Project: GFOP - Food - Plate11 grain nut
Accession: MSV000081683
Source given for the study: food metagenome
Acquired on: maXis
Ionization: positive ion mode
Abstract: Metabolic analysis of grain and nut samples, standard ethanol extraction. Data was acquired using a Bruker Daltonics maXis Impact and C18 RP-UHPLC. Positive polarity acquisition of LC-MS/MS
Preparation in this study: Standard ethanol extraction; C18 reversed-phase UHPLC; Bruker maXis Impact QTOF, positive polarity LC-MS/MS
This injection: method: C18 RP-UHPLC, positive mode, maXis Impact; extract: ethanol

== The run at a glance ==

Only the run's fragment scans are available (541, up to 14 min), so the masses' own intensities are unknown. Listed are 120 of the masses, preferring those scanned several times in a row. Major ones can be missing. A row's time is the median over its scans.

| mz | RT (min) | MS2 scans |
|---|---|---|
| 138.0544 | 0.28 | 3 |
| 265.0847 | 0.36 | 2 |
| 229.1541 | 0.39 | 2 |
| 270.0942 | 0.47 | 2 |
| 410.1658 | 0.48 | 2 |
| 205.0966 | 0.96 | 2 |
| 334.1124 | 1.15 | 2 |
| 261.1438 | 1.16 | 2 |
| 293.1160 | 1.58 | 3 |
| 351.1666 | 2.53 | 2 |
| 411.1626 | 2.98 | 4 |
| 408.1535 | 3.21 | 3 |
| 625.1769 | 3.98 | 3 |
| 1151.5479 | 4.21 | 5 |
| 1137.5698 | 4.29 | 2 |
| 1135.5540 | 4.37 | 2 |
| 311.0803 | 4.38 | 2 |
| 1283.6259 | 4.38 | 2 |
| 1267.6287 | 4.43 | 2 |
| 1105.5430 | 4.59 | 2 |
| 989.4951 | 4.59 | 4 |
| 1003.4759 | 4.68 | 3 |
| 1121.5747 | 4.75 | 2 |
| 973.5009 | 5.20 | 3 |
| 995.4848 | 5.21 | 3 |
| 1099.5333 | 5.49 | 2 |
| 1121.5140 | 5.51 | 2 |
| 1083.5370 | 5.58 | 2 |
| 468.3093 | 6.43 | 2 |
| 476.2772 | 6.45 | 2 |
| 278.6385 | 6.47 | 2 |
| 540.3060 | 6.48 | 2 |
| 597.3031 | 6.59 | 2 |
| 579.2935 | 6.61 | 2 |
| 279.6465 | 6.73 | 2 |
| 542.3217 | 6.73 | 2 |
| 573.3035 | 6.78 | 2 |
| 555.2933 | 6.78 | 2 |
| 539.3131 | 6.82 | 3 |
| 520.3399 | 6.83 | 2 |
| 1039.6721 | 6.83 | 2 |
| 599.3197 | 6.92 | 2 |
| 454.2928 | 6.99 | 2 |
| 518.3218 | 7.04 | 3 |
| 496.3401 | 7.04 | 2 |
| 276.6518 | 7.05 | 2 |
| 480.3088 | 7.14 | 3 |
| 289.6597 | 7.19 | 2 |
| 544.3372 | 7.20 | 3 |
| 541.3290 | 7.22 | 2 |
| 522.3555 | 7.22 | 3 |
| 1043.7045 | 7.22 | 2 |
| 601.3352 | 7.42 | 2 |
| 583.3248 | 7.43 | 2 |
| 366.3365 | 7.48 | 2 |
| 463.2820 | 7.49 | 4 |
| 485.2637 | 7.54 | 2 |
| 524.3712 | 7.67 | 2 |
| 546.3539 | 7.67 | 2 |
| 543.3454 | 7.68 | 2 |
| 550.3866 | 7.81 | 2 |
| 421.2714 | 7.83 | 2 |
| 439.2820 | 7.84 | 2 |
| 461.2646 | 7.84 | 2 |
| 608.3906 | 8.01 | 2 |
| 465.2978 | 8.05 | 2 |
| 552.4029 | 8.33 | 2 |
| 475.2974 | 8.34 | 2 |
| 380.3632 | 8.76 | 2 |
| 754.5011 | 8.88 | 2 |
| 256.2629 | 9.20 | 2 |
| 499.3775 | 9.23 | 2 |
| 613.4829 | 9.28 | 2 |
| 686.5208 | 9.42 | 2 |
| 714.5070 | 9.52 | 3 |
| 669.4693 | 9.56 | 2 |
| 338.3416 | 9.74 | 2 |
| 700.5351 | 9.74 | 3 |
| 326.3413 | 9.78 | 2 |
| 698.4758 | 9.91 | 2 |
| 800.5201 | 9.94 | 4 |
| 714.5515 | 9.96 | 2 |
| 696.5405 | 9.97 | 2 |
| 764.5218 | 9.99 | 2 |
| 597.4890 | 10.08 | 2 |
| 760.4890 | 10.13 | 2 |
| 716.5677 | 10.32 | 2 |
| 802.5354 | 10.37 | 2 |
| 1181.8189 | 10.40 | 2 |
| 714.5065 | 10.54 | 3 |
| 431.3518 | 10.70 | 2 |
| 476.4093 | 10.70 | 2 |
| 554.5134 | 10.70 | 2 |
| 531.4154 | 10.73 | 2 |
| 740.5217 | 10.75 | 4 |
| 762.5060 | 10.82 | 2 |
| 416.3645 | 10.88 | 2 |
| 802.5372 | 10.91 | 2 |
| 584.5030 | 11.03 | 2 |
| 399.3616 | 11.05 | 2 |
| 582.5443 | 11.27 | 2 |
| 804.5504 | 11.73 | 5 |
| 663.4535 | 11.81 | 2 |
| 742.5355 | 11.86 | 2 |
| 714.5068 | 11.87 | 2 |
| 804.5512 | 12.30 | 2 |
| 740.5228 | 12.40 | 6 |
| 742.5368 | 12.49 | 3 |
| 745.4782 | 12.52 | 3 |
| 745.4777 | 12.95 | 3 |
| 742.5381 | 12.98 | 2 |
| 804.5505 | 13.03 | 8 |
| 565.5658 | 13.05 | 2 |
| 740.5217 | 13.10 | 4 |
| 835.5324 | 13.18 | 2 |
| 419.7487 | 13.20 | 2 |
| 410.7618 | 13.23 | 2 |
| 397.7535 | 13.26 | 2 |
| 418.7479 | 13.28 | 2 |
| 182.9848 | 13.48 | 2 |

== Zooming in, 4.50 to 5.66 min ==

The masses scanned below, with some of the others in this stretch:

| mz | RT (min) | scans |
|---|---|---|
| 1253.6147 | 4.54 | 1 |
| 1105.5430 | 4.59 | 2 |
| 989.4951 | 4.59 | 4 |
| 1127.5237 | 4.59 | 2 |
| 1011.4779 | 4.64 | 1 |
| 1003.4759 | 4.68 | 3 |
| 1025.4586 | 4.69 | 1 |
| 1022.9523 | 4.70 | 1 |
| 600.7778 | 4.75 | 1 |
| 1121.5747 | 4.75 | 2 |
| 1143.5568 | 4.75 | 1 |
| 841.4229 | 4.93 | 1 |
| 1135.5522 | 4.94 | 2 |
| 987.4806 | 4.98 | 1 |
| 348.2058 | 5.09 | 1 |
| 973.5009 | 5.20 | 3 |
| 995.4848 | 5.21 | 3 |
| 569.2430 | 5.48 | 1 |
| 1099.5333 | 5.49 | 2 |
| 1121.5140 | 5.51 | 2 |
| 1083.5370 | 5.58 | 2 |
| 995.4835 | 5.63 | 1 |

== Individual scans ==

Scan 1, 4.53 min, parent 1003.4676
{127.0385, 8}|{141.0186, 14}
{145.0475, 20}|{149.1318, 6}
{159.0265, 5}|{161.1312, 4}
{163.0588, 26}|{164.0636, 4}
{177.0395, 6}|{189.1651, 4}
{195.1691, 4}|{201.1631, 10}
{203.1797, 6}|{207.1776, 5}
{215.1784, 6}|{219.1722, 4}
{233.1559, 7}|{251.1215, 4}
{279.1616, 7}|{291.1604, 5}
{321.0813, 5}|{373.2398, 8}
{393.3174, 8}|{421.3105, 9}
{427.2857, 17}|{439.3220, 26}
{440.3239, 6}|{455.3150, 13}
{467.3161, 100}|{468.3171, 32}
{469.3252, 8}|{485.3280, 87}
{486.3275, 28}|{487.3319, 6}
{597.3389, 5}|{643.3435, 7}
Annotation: Low-mass fragments fit 149.1318 C11H17+, 141.0186 C6H5O4+.

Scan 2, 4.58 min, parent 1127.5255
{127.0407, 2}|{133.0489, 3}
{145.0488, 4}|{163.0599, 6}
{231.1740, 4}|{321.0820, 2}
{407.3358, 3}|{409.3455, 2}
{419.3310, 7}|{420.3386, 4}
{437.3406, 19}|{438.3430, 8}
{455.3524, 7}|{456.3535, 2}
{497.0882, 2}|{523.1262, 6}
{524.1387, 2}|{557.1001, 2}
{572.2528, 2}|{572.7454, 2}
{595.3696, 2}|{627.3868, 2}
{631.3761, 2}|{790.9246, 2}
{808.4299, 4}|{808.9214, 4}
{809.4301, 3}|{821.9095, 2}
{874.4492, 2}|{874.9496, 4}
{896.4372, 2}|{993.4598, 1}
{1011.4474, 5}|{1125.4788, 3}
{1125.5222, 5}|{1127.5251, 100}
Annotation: Ion formula probably C53H84NaO24+. Estimated probability 0.59.
Structure candidates for C53H84O24 [M+Na]+, most likely first:
Saponarioside L, CC1(C)CCC2(C(=O)OC3OC(COC4OC(CO)C(O)C(O)C4O)C(O)C(OC4OC(CO)C(O)C(O)C4O)C3O)CCC3(C)C(=CCC4C5(C)CCC(OC6OCC(O)C(O)C6O)C(C)(C(=O)O)C5CCC43C)C2C1 (5%)
Camellidin II, CC1(C)CCC2C(=O)CC3(C)C(=CCC4C5(C)CCC(OC6OC(C(=O)O)C(O)C(OC7OC(CO)C(O)C(O)C7OC7OC(CO)C(O)C(O)C7O)C6OC6OC(CO)C(O)C(O)C6O)C(C)(C)C5CCC43C)C2(O)C1 (5%)
none of these (90%)
Fragment ions:
133.0489: C5H9O4+
145.0488: C6H9O4+
163.0599: C6H11O5+
231.1740: C16H23O+
321.0820: C12H17O10+
407.3358: C22H47O6+
409.3455: C29H45O+
419.3310: C30H43O+
420.3386: C30H44O+•
437.3406: C30H45O2+
455.3524: C30H47O3+
497.0882: C19H22NaO14+
993.4598: C48H74NaO20+

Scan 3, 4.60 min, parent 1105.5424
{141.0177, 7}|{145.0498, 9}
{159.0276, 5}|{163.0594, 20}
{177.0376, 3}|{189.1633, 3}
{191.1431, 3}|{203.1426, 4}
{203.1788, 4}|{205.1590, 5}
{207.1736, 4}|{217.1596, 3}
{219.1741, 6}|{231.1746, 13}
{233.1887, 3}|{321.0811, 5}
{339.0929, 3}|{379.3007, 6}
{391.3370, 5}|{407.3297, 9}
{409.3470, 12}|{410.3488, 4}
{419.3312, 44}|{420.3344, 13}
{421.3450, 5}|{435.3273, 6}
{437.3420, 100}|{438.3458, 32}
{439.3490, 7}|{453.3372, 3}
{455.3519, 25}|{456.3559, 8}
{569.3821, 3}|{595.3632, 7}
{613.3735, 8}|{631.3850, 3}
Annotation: C53H85O24+; most likely C53H84O24 as [M+H]+. No structure assigned. Estimated probability 0.91. Class: Prenol lipids.
Fragment ions:
141.0177: C6H5O4+
145.0498: C6H9O4+
159.0276: C6H7O5+
163.0594: C6H11O5+
205.1590: C14H21O+
219.1741: C15H23O+
231.1746: C16H23O+
321.0811: C12H17O10+
379.3007: C27H39O+
391.3370: C29H43+
407.3297: C29H43O+
409.3470: C29H45O+
419.3312: C30H43O+
421.3450: C30H45O+
437.3420: C30H45O2+
455.3519: C30H47O3+
613.3735: C36H53O8+

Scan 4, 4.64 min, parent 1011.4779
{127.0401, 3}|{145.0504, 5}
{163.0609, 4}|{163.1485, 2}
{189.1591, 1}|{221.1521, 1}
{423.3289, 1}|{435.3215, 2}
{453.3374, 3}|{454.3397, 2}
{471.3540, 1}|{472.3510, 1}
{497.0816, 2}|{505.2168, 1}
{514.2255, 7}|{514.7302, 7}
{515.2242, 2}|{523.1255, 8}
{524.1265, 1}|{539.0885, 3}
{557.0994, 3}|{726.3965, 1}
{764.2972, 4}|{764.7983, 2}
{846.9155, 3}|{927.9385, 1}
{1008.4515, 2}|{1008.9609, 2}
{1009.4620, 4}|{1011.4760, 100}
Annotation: Ion formula probably C48H76NaO21+.

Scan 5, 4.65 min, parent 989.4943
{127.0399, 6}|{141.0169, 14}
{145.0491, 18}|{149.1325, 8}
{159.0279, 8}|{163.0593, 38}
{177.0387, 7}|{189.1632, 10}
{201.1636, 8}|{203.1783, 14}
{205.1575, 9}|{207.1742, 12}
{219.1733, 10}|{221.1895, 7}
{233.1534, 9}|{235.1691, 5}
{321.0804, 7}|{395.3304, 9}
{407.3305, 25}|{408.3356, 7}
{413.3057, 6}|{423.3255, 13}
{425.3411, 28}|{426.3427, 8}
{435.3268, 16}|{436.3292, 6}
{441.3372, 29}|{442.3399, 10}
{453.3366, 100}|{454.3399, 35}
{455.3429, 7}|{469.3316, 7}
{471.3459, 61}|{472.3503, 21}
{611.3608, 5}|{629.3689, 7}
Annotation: [M+H]+ of C48H76O21; a weak lead is CC1(C)CCC2(C(=O)OC3OC(CO)C(O)C(O)C3O)CCC3(C)C(=CCC4C5(C)CC(O)C(OC6OC(C(=O)O)C(O)C(O)C6OC6OC(CO)C(O)C(O)C6O)C(C)(CO)C5CCC43C)C2C1 or something close to it. Estimated probability 0.52.
Fragment ions:
145.0491: C6H9O4+
149.1325: C11H17+
159.0279: C6H7O5+
163.0593: C6H11O5+
177.0387: C6H9O6+
189.1632: C14H21+
201.1636: C15H21+
203.1783: C15H23+
205.1575: C14H21O+
207.1742: C14H23O+
219.1733: C15H23O+
221.1895: C15H25O+
233.1534: C15H21O2+
235.1691: C15H23O2+
321.0804: C12H17O10+
395.3304: C28H43O+
407.3305: C29H43O+
413.3057: C27H41O3+
423.3255: C29H43O2+
425.3411: C29H45O2+
435.3268: C30H43O2+
441.3372: C29H45O3+
453.3366: C30H45O3+
469.3316: C30H45O4+
471.3459: C30H47O4+
611.3608: C29H55O13+
629.3689: C36H53O9+

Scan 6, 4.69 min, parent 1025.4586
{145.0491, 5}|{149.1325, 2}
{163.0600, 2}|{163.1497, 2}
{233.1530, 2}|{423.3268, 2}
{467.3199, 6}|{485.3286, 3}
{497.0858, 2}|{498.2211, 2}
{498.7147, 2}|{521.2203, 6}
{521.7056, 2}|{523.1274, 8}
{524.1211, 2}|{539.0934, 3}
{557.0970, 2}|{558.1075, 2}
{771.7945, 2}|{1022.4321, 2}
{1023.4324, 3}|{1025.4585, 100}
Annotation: The ion is C48H74NaO22+. Another ion of the same compound would help confirm this.

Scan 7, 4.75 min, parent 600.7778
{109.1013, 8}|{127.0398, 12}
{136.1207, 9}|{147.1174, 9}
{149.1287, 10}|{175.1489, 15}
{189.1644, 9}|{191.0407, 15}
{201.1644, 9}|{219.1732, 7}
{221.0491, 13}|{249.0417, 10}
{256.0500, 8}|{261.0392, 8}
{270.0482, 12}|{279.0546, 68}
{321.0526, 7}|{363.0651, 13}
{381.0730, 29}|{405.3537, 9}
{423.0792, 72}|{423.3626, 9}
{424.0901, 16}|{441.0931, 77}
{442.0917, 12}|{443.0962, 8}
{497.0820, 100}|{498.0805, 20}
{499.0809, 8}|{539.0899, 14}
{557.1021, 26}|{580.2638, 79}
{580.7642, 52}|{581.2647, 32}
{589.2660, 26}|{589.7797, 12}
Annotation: Low-mass fragments fit 109.1013 C8H13+.

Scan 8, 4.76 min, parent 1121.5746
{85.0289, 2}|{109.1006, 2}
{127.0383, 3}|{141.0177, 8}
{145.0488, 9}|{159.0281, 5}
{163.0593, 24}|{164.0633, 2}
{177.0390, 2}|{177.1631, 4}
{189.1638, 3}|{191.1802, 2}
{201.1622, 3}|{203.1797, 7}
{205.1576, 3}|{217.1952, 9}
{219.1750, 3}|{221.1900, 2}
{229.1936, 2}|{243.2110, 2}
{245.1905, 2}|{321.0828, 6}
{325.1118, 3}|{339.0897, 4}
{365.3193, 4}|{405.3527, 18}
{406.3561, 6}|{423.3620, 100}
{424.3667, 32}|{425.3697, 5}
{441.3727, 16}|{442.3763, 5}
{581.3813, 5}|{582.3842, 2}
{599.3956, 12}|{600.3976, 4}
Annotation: [M+H]+ of C54H88O24; a weak lead is Camellioside D, CC1(C)CCC2(CO)C(O)CC3(C)C(=CCC4C5(C)CCC(OC6OC(C(=O)O)C(O)C(OC7OC(CO)C(O)C(O)C7OC7OC(CO)C(O)C(O)C7O)C6OC6OC(CO)C(O)C(O)C6O)C(C)(C)C5CCC43C)C2C1 or something close to it. Estimated probability 0.52.
Structure candidates for C54H88O24 [M+H]+, most likely first:
Camellioside D, CC1(C)CCC2(CO)C(O)CC3(C)C(=CCC4C5(C)CCC(OC6OC(C(=O)O)C(O)C(OC7OC(CO)C(O)C(O)C7OC7OC(CO)C(O)C(O)C7O)C6OC6OC(CO)C(O)C(O)C6O)C(C)(C)C5CCC43C)C2C1 (7%)
CC1(C)CC(OC2OC(CO)C(O)C(O)C2O)C2(C)CCC3(C)C(=CCC4C5(C)CCC(OC6OC(C(=O)O)C(O)C(O)C6OC6OC(CO)C(O)C(O)C6OC6OC(CO)C(O)C(O)C6O)C(C)(CO)C5CCC43C)C2C1 (in silico) (3%)
none of these (90%)
Fragment ions:
141.0177: C6H5O4+
145.0488: C6H9O4+
159.0281: C6H7O5+
163.0593: C6H11O5+
177.1631: C13H21+
203.1797: C15H23+
217.1952: C16H25+
365.3193: C27H41+
405.3527: C30H45+
423.3620: C30H47O+
441.3727: C30H49O2+

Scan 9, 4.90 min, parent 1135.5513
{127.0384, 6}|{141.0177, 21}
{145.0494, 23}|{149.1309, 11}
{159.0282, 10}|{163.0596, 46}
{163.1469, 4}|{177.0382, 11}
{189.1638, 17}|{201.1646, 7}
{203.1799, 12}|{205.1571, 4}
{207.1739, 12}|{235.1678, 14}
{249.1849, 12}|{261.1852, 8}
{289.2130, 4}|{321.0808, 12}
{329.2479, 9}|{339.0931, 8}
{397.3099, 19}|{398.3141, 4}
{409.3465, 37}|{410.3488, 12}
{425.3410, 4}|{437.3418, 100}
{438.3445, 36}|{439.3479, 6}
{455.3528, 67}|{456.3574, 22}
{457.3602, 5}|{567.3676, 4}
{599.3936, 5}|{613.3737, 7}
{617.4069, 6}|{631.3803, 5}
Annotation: C54H87O25+; most likely C54H86O25 as [M+H]+. No structure assigned. Estimated probability 0.99. Class: Prenol lipids.
Fragment ions:
127.0384: C6H7O3+
141.0177: C6H5O4+
145.0494: C6H9O4+
159.0282: C6H7O5+
163.0596: C6H11O5+
177.0382: C6H9O6+
189.1638: C14H21+
203.1799: C15H23+
207.1739: C14H23O+
235.1678: C15H23O2+
249.1849: C16H25O2+
261.1852: C17H25O2+
321.0808: C12H17O10+
329.2479: C22H33O2+
339.0931: C12H19O11+
397.3099: C27H41O2+
409.3465: C29H45O+
425.3410: C29H45O2+
437.3418: C30H45O2+
455.3528: C30H47O3+
631.3803: C36H55O9+

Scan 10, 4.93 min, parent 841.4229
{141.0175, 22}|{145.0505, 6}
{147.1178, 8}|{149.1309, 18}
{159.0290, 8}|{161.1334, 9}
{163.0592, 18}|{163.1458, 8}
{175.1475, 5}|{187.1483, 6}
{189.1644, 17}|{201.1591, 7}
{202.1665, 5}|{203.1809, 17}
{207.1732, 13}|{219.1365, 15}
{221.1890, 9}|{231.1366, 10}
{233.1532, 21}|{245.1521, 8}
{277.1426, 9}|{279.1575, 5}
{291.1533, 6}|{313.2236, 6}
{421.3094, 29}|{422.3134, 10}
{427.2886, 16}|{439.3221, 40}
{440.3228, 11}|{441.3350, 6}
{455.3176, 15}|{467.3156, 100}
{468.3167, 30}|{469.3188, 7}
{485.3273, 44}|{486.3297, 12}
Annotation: C42H65O17+; most likely C42H64O17 as [M+H]+. No structure assigned. Estimated probability 0.92.
Fragment ions:
141.0175: C6H5O4+
159.0290: C6H7O5+
163.0592: C6H11O5+
175.1475: C13H19+
187.1483: C14H19+
189.1644: C14H21+
207.1732: C14H23O+
219.1365: C14H19O2+
221.1890: C15H25O+
231.1366: C15H19O2+
233.1532: C15H21O2+
245.1521: C16H21O2+
277.1426: C16H21O4+
279.1575: C16H23O4+
421.3094: C29H41O2+
427.2886: C20H43O9+
441.3350: C29H45O3+
467.3156: C30H43O4+
485.3273: C30H45O5+

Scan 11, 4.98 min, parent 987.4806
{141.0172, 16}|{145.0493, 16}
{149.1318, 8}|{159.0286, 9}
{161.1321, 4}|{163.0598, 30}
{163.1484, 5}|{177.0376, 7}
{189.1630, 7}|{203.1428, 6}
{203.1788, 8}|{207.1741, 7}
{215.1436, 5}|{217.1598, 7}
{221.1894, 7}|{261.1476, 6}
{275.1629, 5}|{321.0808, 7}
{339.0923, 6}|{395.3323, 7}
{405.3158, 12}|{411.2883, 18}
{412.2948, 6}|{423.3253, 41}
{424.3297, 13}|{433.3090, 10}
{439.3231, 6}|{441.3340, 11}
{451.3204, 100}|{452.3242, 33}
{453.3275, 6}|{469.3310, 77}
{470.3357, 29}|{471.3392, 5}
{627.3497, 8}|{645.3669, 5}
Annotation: C48H75O21+; most likely C48H74O21 as [M+H]+. No structure assigned. Estimated probability 0.93.
Structure candidates for C48H74O21 [M+H]+, most likely first:
CC1(C(=O)O)CC(=O)C2(C)CCC3(C)C(=CCC4C5(C)CCC(OC6OC(C(=O)O)C(O)C(O)C6OC6OC(CO)C(O)C(O)C6OC6OC(CO)C(O)C(O)C6O)C(C)(CO)C5CCC43C)C2C1 (13%)
none of these (87%)
Fragment ions:
141.0172: C6H5O4+
145.0493: C6H9O4+
149.1318: C11H17+
159.0286: C6H7O5+
161.1321: C12H17+
163.0598: C6H11O5+
163.1484: C12H19+
189.1630: C14H21+
203.1428: C14H19O+
203.1788: C15H23+
207.1741: C14H23O+
215.1436: C15H19O+
221.1894: C15H25O+
261.1476: C16H21O3+
275.1629: C17H23O3+
321.0808: C12H17O10+
339.0923: C12H19O11+
405.3158: C29H41O+
411.2883: C27H39O3+
423.3253: C29H43O2+
433.3090: C30H41O2+
441.3340: C29H45O3+
451.3204: C30H43O3+
469.3310: C30H45O4+
627.3497: C36H51O9+
645.3669: C29H57O15+

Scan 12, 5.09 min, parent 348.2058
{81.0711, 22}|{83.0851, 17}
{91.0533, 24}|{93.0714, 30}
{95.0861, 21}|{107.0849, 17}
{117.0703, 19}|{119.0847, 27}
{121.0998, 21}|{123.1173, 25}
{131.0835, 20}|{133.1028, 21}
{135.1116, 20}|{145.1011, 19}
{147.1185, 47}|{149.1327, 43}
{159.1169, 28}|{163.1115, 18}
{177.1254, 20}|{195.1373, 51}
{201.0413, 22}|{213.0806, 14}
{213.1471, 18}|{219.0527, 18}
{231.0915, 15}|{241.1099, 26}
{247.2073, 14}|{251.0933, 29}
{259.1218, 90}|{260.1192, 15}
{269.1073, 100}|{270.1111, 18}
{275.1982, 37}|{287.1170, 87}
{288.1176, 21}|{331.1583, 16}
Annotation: Low-mass fragments fit 163.1115 C11H15O+, 159.1169 C12H15+, 149.1327 C11H17+, 145.1011 C11H13+, 123.1173 C9H15+, 119.0847 C9H11+, 117.0703 C9H9+, 107.0849 C8H11+, 95.0861 C7H11+, 91.0533 C7H7+, 83.0851 C6H11+. Possible markers: 91.0533 (benzyl or tropylium).

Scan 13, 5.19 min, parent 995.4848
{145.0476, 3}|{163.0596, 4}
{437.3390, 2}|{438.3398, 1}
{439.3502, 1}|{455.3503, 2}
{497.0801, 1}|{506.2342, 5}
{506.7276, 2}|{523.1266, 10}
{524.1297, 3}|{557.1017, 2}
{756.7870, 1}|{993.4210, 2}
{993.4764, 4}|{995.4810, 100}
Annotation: C48H76NaO20+; most likely C48H76O20 as [M+Na]+. No structure assigned.

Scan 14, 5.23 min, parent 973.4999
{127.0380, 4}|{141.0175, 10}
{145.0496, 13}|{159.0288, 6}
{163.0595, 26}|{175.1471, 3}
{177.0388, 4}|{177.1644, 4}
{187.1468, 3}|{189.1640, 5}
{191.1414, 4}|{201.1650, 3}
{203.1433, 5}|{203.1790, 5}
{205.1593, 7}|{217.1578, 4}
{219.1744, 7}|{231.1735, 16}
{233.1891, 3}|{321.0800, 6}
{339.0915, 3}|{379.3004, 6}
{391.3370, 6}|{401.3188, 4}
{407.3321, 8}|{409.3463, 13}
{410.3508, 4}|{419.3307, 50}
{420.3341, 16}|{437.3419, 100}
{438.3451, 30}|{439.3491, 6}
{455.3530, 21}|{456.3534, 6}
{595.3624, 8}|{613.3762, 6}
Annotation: Elutes with scan 13, and together they fit one molecule, C48H76O20, as [M+Na]+ there and [M+H]+ here. [M+H]+ of C48H76O20; a weak lead is CC1(COC2OC(CO)C(O)C(O)C2O)CC(=O)C2(C)CCC3(C)C(=CCC4C5(C)CCC(OC6OC(C(=O)O)C(O)C(O)C6OC6OC(CO)C(O)C(O)C6O)C(C)(CO)C5CCC43C)C2C1 or something close to it. Estimated probability 0.51.
Fragment ions:
127.0380: C6H7O3+
141.0175: C6H5O4+
145.0496: C6H9O4+
159.0288: C6H7O5+
163.0595: C6H11O5+
177.0388: C6H9O6+
189.1640: C14H21+
203.1433: C14H19O+
203.1790: C15H23+
205.1593: C14H21O+
219.1744: C15H23O+
231.1735: C16H23O+
321.0800: C12H17O10+
379.3004: C27H39O+
391.3370: C29H43+
409.3463: C29H45O+
419.3307: C30H43O+
437.3419: C30H45O2+
455.3530: C30H47O3+
595.3624: C36H51O7+
613.3762: C29H57O13+

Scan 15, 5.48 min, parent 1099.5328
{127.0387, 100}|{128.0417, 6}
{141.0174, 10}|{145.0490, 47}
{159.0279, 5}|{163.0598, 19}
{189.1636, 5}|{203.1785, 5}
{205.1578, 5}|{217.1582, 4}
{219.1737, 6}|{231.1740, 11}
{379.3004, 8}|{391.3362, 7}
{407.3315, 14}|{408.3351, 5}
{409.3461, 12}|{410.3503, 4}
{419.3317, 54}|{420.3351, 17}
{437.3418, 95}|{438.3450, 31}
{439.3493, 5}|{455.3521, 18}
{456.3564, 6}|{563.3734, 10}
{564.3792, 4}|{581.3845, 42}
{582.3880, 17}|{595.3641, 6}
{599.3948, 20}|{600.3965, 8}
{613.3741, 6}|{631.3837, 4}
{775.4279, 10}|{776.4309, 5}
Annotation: C54H83O23+; most likely C54H82O23 as [M+H]+. No structure assigned. Estimated probability 0.73.
Structure candidates for C54H82O23 [M+H]+, most likely first:
CC1=C(O)C(=O)CC(OC2CC(C)(C)CC3C4=CCC5C6(C)CCC(OC7OC(C(=O)O)C(O)C(O)C7OC7OC(CO)C(O)C(O)C7OC7OC(CO)C(O)C(O)C7O)C(C)(CO)C6CCC5(C)C4(C)CCC23C=O)O1 (in silico) (10%)
none of these (90%)
Fragment ions:
127.0387: C6H7O3+
141.0174: C6H5O4+
145.0490: C6H9O4+
159.0279: C6H7O5+
163.0598: C6H11O5+
189.1636: C14H21+
203.1785: C15H23+
205.1578: C14H21O+
217.1582: C15H21O+
219.1737: C15H23O+
231.1740: C16H23O+
379.3004: C27H39O+
391.3362: C29H43+
407.3315: C29H43O+
409.3461: C29H45O+
419.3317: C30H43O+
437.3418: C30H45O2+
455.3521: C30H47O3+
613.3741: C36H53O8+
631.3837: C36H55O9+

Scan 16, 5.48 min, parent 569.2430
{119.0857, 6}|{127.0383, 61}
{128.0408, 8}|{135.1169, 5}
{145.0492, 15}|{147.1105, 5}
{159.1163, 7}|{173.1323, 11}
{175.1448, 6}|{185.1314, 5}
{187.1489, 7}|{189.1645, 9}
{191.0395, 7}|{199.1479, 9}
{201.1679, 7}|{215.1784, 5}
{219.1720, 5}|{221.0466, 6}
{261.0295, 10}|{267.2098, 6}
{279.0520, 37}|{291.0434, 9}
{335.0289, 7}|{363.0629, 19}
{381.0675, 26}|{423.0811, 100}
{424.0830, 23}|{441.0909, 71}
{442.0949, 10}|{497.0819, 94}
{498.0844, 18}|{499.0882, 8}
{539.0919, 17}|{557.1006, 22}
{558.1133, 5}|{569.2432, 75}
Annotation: Low-mass fragments fit 173.1323 C13H17+, 159.1163 C12H15+, 135.1169 C10H15+, 119.0857 C9H11+.

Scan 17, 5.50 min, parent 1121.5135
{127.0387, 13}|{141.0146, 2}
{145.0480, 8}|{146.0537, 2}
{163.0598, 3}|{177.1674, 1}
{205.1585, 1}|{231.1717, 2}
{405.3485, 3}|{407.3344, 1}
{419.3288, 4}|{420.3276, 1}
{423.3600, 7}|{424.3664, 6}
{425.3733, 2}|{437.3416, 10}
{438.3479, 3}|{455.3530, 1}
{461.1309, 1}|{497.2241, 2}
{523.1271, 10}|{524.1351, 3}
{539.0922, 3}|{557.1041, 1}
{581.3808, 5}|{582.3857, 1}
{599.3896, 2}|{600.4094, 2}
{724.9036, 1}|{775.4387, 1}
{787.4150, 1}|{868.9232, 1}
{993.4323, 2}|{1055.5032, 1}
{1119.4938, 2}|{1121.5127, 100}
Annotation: Appears at about the same time as scan 15, and together they fit one molecule, C54H82O23, as [M+H]+ there and [M+Na]+ here. So this ion is probably C54H82NaO23+.
Fragment ions:
127.0387: C6H7O3+
141.0146: C4H6NaO4+
163.0598: C6H11O5+
205.1585: C14H21O+
231.1717: C14H24NaO+
407.3344: C22H47O6+
424.3664: C28H49NaO+•
425.3733: C28H50NaO+
437.3416: C30H45O2+
455.3530: C30H47O3+
787.4150: C32H67O21+
1121.5127: C54H82NaO23+ precursor

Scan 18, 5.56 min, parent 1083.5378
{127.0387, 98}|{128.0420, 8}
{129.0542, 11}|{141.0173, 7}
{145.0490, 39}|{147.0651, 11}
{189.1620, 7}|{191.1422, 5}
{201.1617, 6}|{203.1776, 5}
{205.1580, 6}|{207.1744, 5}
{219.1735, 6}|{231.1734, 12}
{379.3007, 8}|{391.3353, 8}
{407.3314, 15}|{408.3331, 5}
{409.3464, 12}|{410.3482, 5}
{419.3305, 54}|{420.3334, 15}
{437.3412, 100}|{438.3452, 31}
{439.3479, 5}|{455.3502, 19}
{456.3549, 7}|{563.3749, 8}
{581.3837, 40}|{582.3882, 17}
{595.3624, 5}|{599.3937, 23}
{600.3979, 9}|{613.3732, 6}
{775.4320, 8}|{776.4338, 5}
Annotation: [M+H]+ of C54H82O22; a weak lead is CC1=C(O)C(=O)CC(OC2CC(C)(C)CC3C4=CCC5C6(C)CCC(OC7OC(C(=O)O)C(O)C(O)C7OC7OC(CO)C(O)C(O)C7OC7OC(C)C(O)C(O)C7O)C(C)(CO)C6CCC5(C)C4(C)CCC23C=O)O1 or something close to it. Estimated probability 0.52.
Structure candidates, most likely first:
CC1=C(O)C(=O)CC(OC2CC(C)(C)CC3C4=CCC5C6(C)CCC(OC7OC(C(=O)O)C(O)C(O)C7OC7OC(CO)C(O)C(O)C7OC7OC(C)C(O)C(O)C7O)C(C)(CO)C6CCC5(C)C4(C)CCC23C=O)O1 as [M+H]+ (16%)
CC1OC(OC2C(OC3C(OC4CCC5(C)C(CCC6(C)C5CC=C5C7CC(C)(COC8OC(CO)C(O)C(O)C8O)CC(=O)C7(C)CCC56C)C4(C)CO)OC(C(=O)O)C(O)C3O)OC(CO)C(O)C2O)C(O)C(O)C1O as [M+H-2H2O]+ (3%)
none of these (81%)
Fragment ions:
127.0387: C6H7O3+
129.0542: C6H9O3+
141.0173: C6H5O4+
145.0490: C6H9O4+
147.0651: C6H11O4+
191.1422: C13H19O+
205.1580: C14H21O+
207.1744: C14H23O+
219.1735: C15H23O+
231.1734: C16H23O+
379.3007: C27H39O+
391.3353: C29H43+
407.3314: C29H43O+
409.3464: C29H45O+
419.3305: C30H43O+
437.3412: C30H45O2+
455.3502: C30H47O3+
599.3937: C36H55O7+
613.3732: C36H53O8+
775.4320: C35H67O18+

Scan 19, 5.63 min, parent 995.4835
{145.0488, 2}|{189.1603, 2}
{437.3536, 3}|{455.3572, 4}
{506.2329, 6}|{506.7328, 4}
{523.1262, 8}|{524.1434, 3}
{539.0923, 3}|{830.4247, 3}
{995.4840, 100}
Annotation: Ion formula probably C48H76NaO20+.

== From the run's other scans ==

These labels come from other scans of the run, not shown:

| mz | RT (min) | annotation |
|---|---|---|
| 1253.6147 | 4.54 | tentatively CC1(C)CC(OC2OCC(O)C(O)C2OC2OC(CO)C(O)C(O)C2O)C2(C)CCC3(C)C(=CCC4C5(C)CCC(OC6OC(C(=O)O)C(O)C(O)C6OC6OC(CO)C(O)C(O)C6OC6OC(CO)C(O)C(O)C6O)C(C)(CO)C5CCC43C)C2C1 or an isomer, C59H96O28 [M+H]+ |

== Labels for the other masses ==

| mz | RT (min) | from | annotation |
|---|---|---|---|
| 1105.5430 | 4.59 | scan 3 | probably C53H84O24 [M+H]+ |
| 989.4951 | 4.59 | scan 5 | tentatively CC1(C)CCC2(C(=O)OC3OC(CO)C(O)C(O)C3O)CCC3(C)C(=CCC4C5(C)CC(O)C(OC6OC(C(=O)O)C(O)C(O)C6OC6OC(CO)C(O)C(O)C6O)C(C)(CO)C5CCC43C)C2C1 or an isomer, C48H76O21 [M+H]+ |
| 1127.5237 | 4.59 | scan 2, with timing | probably [M+Na]+ of the molecule that gives 1105.5430 (C53H84O24) |
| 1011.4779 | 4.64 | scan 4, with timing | probably [M+Na]+ of the molecule that gives 989.4951 (C48H76O21) |
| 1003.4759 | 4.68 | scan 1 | unassigned |
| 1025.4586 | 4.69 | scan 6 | probably C48H74NaO22+ |
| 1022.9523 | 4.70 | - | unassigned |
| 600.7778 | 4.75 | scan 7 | unassigned |
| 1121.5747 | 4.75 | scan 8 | tentatively Camellioside D or an isomer, C54H88O24 [M+H]+ |
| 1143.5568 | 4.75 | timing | probably [M+Na]+ of the molecule that gives 1121.5747 (tentatively Camellioside D or an isomer) |
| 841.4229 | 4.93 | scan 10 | probably C42H64O17 [M+H]+ |
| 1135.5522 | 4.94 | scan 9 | probably C54H86O25 [M+H]+ |
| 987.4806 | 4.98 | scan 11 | probably C48H74O21 [M+H]+ |
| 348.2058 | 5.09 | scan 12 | unassigned |
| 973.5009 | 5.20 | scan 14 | tentatively CC1(COC2OC(CO)C(O)C(O)C2O)CC(=O)C2(C)CCC3(C)C(=CCC4C5(C)CCC(OC6OC(C(=O)O)C(O)C(O)C6OC6OC(CO)C(O)C(O)C6O)C(C)(CO)C5CCC43C)C2C1 or an isomer, C48H76O20 [M+H]+ |
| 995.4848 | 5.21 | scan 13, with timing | probably [M+Na]+ of the molecule that gives 973.5009 (C48H76O20) |
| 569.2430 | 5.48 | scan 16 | unassigned |
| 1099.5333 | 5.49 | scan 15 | probably C54H82O23 [M+H]+ |
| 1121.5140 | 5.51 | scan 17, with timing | probably [M+Na]+ of the molecule that gives 1099.5333 (C54H82O23) |
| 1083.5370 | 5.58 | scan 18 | tentatively CC1=C(O)C(=O)CC(OC2CC(C)(C)CC3C4=CCC5C6(C)CCC(OC7OC(C(=O)O)C(O)C(O)C7OC7OC(CO)C(O)C(O)C7OC7OC(C)C(O)C(O)C7O)C(C)(CO)C6CCC5(C)C4(C)CCC23C=O)O1 or an isomer, C54H82O22 [M+H]+ |
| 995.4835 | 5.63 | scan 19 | tentatively C48H76NaO20+ |

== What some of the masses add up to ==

- At 4.59 min, 2 masses probably come from one molecule, C53H84O24: 1105.5430 [M+H]+ and 1127.5237 [M+Na]+.
- At 4.59 min, 2 masses probably come from one molecule, tentatively CC1(C)CCC2(C(=O)OC3OC(CO)C(O)C(O)C3O)CCC3(C)C(=CCC4C5(C)CC(O)C(OC6OC(C(=O)O)C(O)C(O)C6OC6OC(CO)C(O)C(O)C6O)C(C)(CO)C5CCC43C)C2C1 or an isomer (C48H76O21): 989.4951 [M+H]+ and 1011.4779 [M+Na]+.
- At 4.75 min, 2 masses probably come from one molecule, tentatively Camellioside D or an isomer (C54H88O24): 1121.5747 [M+H]+ and 1143.5568 [M+Na]+.
- At 5.20 min, 2 masses probably come from one molecule, tentatively CC1(COC2OC(CO)C(O)C(O)C2O)CC(=O)C2(C)CCC3(C)C(=CCC4C5(C)CCC(OC6OC(C(=O)O)C(O)C(O)C6OC6OC(CO)C(O)C(O)C6O)C(C)(CO)C5CCC43C)C2C1 or an isomer (C48H76O20): 973.5009 [M+H]+ and 995.4848 [M+Na]+.
- At 5.49 min, 2 masses probably come from one molecule, C54H82O23: 1099.5333 [M+H]+ and 1121.5140 [M+Na]+.